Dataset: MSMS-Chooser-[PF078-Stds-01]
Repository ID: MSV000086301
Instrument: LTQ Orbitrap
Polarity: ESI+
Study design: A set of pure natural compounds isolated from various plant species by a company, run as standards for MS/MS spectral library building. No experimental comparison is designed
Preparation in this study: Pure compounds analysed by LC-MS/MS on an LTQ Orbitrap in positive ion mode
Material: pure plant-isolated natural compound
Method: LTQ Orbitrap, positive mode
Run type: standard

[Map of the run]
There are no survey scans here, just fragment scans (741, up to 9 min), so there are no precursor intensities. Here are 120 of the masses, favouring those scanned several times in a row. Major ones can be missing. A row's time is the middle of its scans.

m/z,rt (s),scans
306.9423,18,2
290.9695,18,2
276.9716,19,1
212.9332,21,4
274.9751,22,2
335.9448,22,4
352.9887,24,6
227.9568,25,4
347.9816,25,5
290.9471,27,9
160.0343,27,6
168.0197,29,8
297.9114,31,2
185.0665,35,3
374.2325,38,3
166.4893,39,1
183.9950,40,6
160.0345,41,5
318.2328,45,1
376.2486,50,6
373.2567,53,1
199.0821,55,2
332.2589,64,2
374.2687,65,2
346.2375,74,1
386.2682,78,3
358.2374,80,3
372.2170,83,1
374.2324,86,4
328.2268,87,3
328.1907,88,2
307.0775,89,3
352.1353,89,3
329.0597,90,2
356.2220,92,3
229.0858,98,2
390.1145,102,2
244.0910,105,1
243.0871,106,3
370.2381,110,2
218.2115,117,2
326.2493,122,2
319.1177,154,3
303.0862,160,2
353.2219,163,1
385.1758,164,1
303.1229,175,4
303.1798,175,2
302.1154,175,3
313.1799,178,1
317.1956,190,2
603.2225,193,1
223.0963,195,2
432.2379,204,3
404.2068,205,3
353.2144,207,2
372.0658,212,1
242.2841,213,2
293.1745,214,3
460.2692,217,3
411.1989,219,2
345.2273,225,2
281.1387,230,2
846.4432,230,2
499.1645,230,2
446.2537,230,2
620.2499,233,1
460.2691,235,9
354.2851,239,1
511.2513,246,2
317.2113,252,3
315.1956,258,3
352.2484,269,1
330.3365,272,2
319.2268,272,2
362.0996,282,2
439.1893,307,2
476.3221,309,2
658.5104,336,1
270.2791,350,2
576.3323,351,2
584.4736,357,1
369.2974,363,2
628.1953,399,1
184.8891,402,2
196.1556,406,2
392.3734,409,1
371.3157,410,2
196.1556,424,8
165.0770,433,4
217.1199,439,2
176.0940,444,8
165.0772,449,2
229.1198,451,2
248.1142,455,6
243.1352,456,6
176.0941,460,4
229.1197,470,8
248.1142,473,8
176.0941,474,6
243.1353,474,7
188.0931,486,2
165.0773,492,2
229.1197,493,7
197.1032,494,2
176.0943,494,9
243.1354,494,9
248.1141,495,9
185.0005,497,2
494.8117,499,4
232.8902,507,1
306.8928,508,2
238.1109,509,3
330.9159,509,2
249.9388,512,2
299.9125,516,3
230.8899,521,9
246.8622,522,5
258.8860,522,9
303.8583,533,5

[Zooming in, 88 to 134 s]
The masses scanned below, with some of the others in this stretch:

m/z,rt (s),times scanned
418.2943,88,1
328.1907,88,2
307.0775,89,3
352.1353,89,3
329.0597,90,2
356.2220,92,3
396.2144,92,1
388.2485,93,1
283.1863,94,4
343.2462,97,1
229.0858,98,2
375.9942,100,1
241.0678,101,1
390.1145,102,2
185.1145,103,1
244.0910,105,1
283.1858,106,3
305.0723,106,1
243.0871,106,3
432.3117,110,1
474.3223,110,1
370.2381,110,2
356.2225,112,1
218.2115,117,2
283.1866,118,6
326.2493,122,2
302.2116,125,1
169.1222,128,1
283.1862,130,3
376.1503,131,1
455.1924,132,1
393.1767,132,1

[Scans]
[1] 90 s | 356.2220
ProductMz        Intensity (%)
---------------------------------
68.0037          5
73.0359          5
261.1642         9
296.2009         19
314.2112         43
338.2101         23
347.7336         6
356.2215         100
Fragment formulas: 338.2101 C22H28NO2+, 314.2112 C20H28NO2+. The ion is C22H30NO3+.

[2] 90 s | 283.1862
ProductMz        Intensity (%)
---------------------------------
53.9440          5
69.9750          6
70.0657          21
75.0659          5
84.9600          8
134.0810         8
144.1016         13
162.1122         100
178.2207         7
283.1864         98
Peaks explained: 162.1122 C7H16NO3+, 144.1016 C7H14NO2+, 134.0810 C5H12NO3+, 70.0657 C4H8N+. [M+H]+ of C11H26N2O6, probably Bis-tris propane, OCC(CO)(CO)NCCCNC(CO)(CO)CO. Likely class: Organonitrogen compounds.
Candidates for C11H26N2O6 [M+H]+, with the chance of each:
Bis-tris propane, OCC(CO)(CO)NCCCNC(CO)(CO)CO (0.71)
something else (0.29)

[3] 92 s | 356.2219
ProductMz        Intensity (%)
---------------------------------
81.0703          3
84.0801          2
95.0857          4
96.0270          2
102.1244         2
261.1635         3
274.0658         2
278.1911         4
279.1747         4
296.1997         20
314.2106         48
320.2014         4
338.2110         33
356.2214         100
Assigned ions: 338.2110 C22H28NO2+, 320.2014 C22H26NO+, 314.2106 C20H28NO2+, 296.1997 C20H26NO+, 278.1911 C20H24N+, 95.0857 C7H11+. The ion is C22H30NO3+.

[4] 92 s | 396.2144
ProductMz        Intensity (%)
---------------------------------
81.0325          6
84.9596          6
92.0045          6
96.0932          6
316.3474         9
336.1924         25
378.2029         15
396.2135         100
Fragment formulas: 378.2029 C22H29NNaO3+, 336.1924 C20H27NNaO2+. Ion formula probably C22H31NNaO4+.
Candidates for C22H31NO4 [M+Na]+, with the chance of each:
COC(=O)C1(C)CCC2C(CC=C3CC(OC(C)=O)CCC32C)C1CC#N (0.11)
something else (0.89)

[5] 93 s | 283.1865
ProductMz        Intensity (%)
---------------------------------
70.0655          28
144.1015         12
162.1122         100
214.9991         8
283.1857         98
Assigned ions: 162.1122 C7H16NO3+, 144.1015 C7H14NO2+, 70.0655 C4H8N+. [M+H]+ of C11H26N2O6, probably Bis-tris propane, OCC(CO)(CO)NCCCNC(CO)(CO)CO. Likely class: Organonitrogen compounds.
Candidates for C11H26N2O6 [M+H]+, with the chance of each:
Bis-tris propane, OCC(CO)(CO)NCCCNC(CO)(CO)CO (0.73)
something else (0.27)

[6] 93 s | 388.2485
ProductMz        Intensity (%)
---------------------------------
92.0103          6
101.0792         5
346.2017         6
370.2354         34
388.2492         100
Fragment formulas: 370.2354 C23H32NO3+, 346.2017 C20H28NO4+. The ion is C23H34NO4+.
Candidates for C23H33NO4 [M+H]+, with the chance of each:
COC(=O)C1CC23C4=C(CCC41)CCC1CN4CC(C)C(O)(CCC12CO)C43 (0.27)
something else (0.73)

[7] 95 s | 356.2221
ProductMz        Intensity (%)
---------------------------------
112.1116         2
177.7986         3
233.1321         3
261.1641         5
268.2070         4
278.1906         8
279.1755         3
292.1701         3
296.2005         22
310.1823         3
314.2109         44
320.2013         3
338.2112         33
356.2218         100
Peaks explained: 338.2112 C22H28NO2+, 314.2109 C20H28NO2+. The ion is C22H30NO3+.

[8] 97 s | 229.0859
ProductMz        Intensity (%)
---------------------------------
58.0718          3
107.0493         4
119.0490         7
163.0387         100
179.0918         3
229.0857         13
Peaks explained: 163.0387 C9H7O3+, 119.0490 C8H7O+. Ion C14H13O3+, likely [M+H]+ of C14H12O3; structure open.
Candidates, with the chance of each:
7-(2-methylbut-3-yn-2-yloxy)chromen-2-one, C#CC(C)(C)Oc1ccc2ccc(=O)oc2c1 as [M+H]+ (0.22)
7-(3-methylbuta-1,3-dienoxy)chromen-2-one, C=C(C)C=COc1ccc2ccc(=O)oc2c1 as [M+H]+ (0.03)
7-[(2R)-2,3-dihydroxy-3-methylbutoxy]chromen-2-one, CC(C)(O)C(O)COc1ccc2ccc(=O)oc2c1 as [M+H-2H2O]+ (0.03)
something else (0.72)

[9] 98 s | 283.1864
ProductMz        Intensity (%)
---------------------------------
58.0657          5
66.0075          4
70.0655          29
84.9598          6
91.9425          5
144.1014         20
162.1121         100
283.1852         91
[M+H]+ of C11H26N2O6, probably Bis-tris propane, OCC(CO)(CO)NCCCNC(CO)(CO)CO. Likely class: Organonitrogen compounds.
Candidates for C11H26N2O6 [M+H]+, with the chance of each:
Bis-tris propane, OCC(CO)(CO)NCCCNC(CO)(CO)CO (0.72)
something else (0.28)

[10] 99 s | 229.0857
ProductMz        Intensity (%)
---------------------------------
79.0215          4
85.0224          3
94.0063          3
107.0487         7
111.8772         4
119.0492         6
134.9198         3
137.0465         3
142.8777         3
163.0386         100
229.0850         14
Ion C14H13O3+, likely [M+H]+ of C14H12O3; structure open. Likely class: Coumarins and derivatives.
Candidates for C14H12O3 [M+H]+, with the chance of each:
7-(2-methylbut-3-yn-2-yloxy)chromen-2-one, C#CC(C)(C)Oc1ccc2ccc(=O)oc2c1 (0.09)
7-(3-methylbuta-1,2-dienoxy)chromen-2-one, CC(C)=C=COc1ccc2ccc(=O)oc2c1 (0.05)
something else (0.86)

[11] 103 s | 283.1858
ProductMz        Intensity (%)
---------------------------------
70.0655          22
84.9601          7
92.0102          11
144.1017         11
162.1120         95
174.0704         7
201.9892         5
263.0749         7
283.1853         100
Assigned ions: 162.1120 C7H16NO3+, 70.0655 C4H8N+. [M+H]+ of C11H26N2O6, probably Bis-tris propane, OCC(CO)(CO)NCCCNC(CO)(CO)CO. Likely class: Organonitrogen compounds.
Candidates for C11H26N2O6 [M+H]+, with the chance of each:
Bis-tris propane, OCC(CO)(CO)NCCCNC(CO)(CO)CO (0.71)
something else (0.29)

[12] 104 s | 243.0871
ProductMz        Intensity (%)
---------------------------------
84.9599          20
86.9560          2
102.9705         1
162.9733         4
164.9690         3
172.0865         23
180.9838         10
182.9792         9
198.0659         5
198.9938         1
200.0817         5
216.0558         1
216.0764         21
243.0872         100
Fragments: 216.0764 C11H10N3O2+, 198.0659 C11H8N3O+, 172.0865 C10H10N3+. lumichrome, Cc1cc2nc3[nH]c(=O)[nH]c(=O)c3nc2cc1C or a close isomer (C12H10N4O2, [M+H]+). Likely class: Pteridines and derivatives.
Candidates for C12H10N4O2 [M+H]+, with the chance of each:
lumichrome, Cc1cc2nc3[nH]c(=O)[nH]c(=O)c3nc2cc1C (0.36)
Cc1cc2nc3[nH]c(=O)c(=O)[nH]c3nc2cc1C (0.05)
something else (0.59)

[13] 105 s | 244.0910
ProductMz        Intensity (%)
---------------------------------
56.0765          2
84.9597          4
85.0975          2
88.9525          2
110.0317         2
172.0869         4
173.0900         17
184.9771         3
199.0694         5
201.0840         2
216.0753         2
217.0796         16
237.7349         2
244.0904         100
The ion is C12H11N4O2+. The selected precursor is its M+1 isotope peak.

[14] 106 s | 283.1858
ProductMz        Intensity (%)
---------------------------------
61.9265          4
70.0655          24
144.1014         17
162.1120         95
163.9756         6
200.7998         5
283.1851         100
Fragments: 162.1120 C7H16NO3+, 144.1014 C7H14NO2+, 70.0655 C4H8N+. [M+H]+ of C11H26N2O6, probably Bis-tris propane, OCC(CO)(CO)NCCCNC(CO)(CO)CO.
Candidates for C11H26N2O6 [M+H]+, with the chance of each:
Bis-tris propane, OCC(CO)(CO)NCCCNC(CO)(CO)CO (0.73)
something else (0.27)

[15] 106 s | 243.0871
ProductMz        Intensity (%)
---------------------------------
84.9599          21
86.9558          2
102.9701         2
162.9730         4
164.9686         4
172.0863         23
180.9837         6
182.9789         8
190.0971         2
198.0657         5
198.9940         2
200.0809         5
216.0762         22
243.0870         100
Fragments: 216.0762 C11H10N3O2+, 200.0809 C11H10N3O+, 198.0657 C11H8N3O+, 172.0863 C10H10N3+. lumichrome, Cc1cc2nc3[nH]c(=O)[nH]c(=O)c3nc2cc1C or a close isomer (C12H10N4O2, [M+H]+).
Candidates for C12H10N4O2 [M+H]+, with the chance of each:
lumichrome, Cc1cc2nc3[nH]c(=O)[nH]c(=O)c3nc2cc1C (0.36)
Cc1cc2nc3[nH]c(=O)c(=O)[nH]c3nc2cc1C (0.05)
something else (0.59)

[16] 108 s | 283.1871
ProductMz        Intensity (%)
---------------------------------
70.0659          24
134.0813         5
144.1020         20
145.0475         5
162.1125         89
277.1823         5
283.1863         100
Assigned product ions: 162.1125 C7H16NO3+, 144.1020 C7H14NO2+, 134.0813 C5H12NO3+, 70.0659 C4H8N+. [M+H]+ of C11H26N2O6, probably Bis-tris propane, OCC(CO)(CO)NCCCNC(CO)(CO)CO. Likely class: Organonitrogen compounds.
Candidates for C11H26N2O6 [M+H]+, with the chance of each:
Bis-tris propane, OCC(CO)(CO)NCCCNC(CO)(CO)CO (0.72)
something else (0.28)

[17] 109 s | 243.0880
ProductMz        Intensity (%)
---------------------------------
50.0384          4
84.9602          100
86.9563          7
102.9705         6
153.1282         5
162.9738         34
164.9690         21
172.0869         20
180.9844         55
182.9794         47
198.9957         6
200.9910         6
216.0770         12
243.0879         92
Fragments: 216.0770 C11H10N3O2+, 172.0869 C10H10N3+. The ion is C12H11N4O2+. Some main peaks are unassigned, so the spectrum may be mixed.

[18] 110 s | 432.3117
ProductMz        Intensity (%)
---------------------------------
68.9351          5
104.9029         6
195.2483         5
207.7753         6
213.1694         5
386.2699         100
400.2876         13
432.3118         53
Ion formula probably C26H42NO4+.

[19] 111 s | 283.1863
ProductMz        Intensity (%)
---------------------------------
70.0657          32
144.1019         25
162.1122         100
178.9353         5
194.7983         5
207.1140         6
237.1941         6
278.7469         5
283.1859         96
Fragments: 162.1122 C7H16NO3+, 70.0657 C4H8N+. [M+H]+ of C11H26N2O6, probably Bis-tris propane, OCC(CO)(CO)NCCCNC(CO)(CO)CO. Likely class: Organonitrogen compounds.
Candidates for C11H26N2O6 [M+H]+, with the chance of each:
Bis-tris propane, OCC(CO)(CO)NCCCNC(CO)(CO)CO (0.72)
something else (0.28)

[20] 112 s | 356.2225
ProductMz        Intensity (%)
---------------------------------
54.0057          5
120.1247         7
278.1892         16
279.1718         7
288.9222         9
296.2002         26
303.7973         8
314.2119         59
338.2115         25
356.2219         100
Fragments: 338.2115 C22H28NO2+, 314.2119 C20H28NO2+, 296.2002 C20H26NO+, 278.1892 C20H24N+. The ion is C22H30NO3+.

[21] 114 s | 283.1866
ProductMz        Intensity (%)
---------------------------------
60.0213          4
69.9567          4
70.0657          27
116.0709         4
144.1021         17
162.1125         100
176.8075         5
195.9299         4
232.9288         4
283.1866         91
Assigned product ions: 162.1125 C7H16NO3+, 144.1021 C7H14NO2+, 116.0709 C5H10NO2+, 70.0657 C4H8N+. [M+H]+ of C11H26N2O6, probably Bis-tris propane, OCC(CO)(CO)NCCCNC(CO)(CO)CO. Likely class: Organonitrogen compounds.
Candidates for C11H26N2O6 [M+H]+, with the chance of each:
Bis-tris propane, OCC(CO)(CO)NCCCNC(CO)(CO)CO (0.72)
something else (0.28)

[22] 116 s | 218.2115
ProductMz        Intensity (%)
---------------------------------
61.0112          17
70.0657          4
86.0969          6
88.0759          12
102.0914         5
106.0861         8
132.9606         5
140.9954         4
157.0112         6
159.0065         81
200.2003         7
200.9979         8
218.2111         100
The ion is C12H28NO2+.

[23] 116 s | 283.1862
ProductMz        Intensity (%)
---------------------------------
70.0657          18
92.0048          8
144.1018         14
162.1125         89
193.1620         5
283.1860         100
Peaks explained: 162.1125 C7H16NO3+, 144.1018 C7H14NO2+, 70.0657 C4H8N+. [M+H]+ of C11H26N2O6, probably Bis-tris propane, OCC(CO)(CO)NCCCNC(CO)(CO)CO. Likely class: Organonitrogen compounds.
Candidates for C11H26N2O6 [M+H]+, with the chance of each:
Bis-tris propane, OCC(CO)(CO)NCCCNC(CO)(CO)CO (0.73)
something else (0.27)

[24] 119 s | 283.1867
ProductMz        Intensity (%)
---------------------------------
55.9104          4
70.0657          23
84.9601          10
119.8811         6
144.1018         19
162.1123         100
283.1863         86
Assigned product ions: 162.1123 C7H16NO3+, 144.1018 C7H14NO2+, 70.0657 C4H8N+. [M+H]+ of C11H26N2O6, probably Bis-tris propane, OCC(CO)(CO)NCCCNC(CO)(CO)CO. Likely class: Organonitrogen compounds.
Candidates for C11H26N2O6 [M+H]+, with the chance of each:
Bis-tris propane, OCC(CO)(CO)NCCCNC(CO)(CO)CO (0.72)
something else (0.28)

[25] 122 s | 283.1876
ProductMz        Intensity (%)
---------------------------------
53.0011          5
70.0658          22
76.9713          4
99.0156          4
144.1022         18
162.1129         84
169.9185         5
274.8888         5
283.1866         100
Fragment formulas: 162.1129 C7H16NO3+, 144.1022 C7H14NO2+, 70.0658 C4H8N+. [M+H]+ of C11H26N2O6, probably Bis-tris propane, OCC(CO)(CO)NCCCNC(CO)(CO)CO. Likely class: Organonitrogen compounds.
Candidates for C11H26N2O6 [M+H]+, with the chance of each:
Bis-tris propane, OCC(CO)(CO)NCCCNC(CO)(CO)CO (0.72)
something else (0.28)

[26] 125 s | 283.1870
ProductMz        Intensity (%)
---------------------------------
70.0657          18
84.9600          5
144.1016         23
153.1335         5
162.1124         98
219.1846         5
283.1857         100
Assigned ions: 162.1124 C7H16NO3+, 144.1016 C7H14NO2+, 70.0657 C4H8N+. [M+H]+ of C11H26N2O6, probably Bis-tris propane, OCC(CO)(CO)NCCCNC(CO)(CO)CO.
Candidates for C11H26N2O6 [M+H]+, with the chance of each:
Bis-tris propane, OCC(CO)(CO)NCCCNC(CO)(CO)CO (0.72)
something else (0.28)

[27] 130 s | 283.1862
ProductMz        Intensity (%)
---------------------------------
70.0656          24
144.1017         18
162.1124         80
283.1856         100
Fragments: 162.1124 C7H16NO3+, 144.1017 C7H14NO2+, 70.0656 C4H8N+. [M+H]+ of C11H26N2O6, probably Bis-tris propane, OCC(CO)(CO)NCCCNC(CO)(CO)CO. Likely class: Organonitrogen compounds.
Candidates for C11H26N2O6 [M+H]+, with the chance of each:
Bis-tris propane, OCC(CO)(CO)NCCCNC(CO)(CO)CO (0.73)
something else (0.27)

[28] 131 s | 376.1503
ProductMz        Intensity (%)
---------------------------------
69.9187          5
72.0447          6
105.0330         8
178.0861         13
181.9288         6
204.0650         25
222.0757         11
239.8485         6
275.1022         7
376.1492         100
The ion is C18H22N3O6+. Another ion of the same compound would help confirm this.

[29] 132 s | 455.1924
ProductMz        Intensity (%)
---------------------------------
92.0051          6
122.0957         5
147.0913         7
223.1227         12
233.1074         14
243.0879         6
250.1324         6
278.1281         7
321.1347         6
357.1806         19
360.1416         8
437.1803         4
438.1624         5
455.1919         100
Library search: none. No formula scored well. Mass differences fit H2O to 437.1803. Low-mass fragments fit 147.0913 C9H11N2+, 122.0957 C8H12N+.

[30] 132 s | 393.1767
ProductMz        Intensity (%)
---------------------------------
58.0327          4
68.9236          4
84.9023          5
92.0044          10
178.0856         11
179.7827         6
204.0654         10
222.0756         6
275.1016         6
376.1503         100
Assigned product ions: 376.1503 C18H22N3O6+, 275.1016 C14H15N2O4+, 204.0654 C11H10NO3+, 178.0856 C10H12NO2+. The ion is C18H25N4O6+.

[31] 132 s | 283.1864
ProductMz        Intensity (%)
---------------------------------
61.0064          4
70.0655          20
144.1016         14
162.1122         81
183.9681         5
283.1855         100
Fragments: 162.1122 C7H16NO3+, 144.1016 C7H14NO2+, 70.0655 C4H8N+. [M+H]+ of C11H26N2O6, probably Bis-tris propane, OCC(CO)(CO)NCCCNC(CO)(CO)CO. Likely class: Organonitrogen compounds.
Candidates for C11H26N2O6 [M+H]+, with the chance of each:
Bis-tris propane, OCC(CO)(CO)NCCCNC(CO)(CO)CO (0.73)
something else (0.27)

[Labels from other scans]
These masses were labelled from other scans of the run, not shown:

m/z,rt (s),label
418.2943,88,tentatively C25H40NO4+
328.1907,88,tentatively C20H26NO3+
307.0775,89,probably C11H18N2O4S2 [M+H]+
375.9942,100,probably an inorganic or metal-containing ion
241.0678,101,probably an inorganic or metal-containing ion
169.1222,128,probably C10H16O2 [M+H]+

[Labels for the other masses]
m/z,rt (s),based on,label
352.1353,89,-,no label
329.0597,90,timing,probably [M+Na]+ of the molecule that gives 307.0775 (C11H18N2O4S2)
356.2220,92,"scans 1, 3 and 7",C22H30NO3+
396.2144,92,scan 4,tentatively C22H31NNaO4+
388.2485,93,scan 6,C23H34NO4+
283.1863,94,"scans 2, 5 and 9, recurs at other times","likely Bis-tris propane, C11H26N2O6 [M+H]+, usually a lab contaminant (perhaps background, or a peak's tail)"
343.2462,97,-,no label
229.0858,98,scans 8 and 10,probably C14H12O3 [M+H]+
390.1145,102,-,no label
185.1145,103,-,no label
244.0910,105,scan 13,perhaps an isotope peak of C12H11N4O2+
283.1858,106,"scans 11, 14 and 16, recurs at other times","likely Bis-tris propane, C11H26N2O6 [M+H]+, usually a lab contaminant (perhaps background, or a peak's tail)"
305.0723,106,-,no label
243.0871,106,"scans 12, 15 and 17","lumichrome or an isomer, C12H10N4O2 [M+H]+"
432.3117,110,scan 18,tentatively C26H42NO4+
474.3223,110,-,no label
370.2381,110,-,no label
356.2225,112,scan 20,C22H30NO3+
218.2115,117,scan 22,probably C12H28NO2+
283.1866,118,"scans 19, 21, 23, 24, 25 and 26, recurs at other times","likely Bis-tris propane, C11H26N2O6 [M+H]+, usually a lab contaminant (perhaps background, or a peak's tail)"
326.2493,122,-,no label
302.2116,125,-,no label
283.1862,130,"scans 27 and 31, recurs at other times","likely Bis-tris propane, C11H26N2O6 [M+H]+, usually a lab contaminant (perhaps background, or a peak's tail)"
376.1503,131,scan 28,probably C18H22N3O6+
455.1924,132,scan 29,no label
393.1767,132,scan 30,C18H25N4O6+

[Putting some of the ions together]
- At 89 s, 2 masses probably come from one molecule, C11H18N2O4S2: 307.0775 [M+H]+ and 329.0597 [M+Na]+.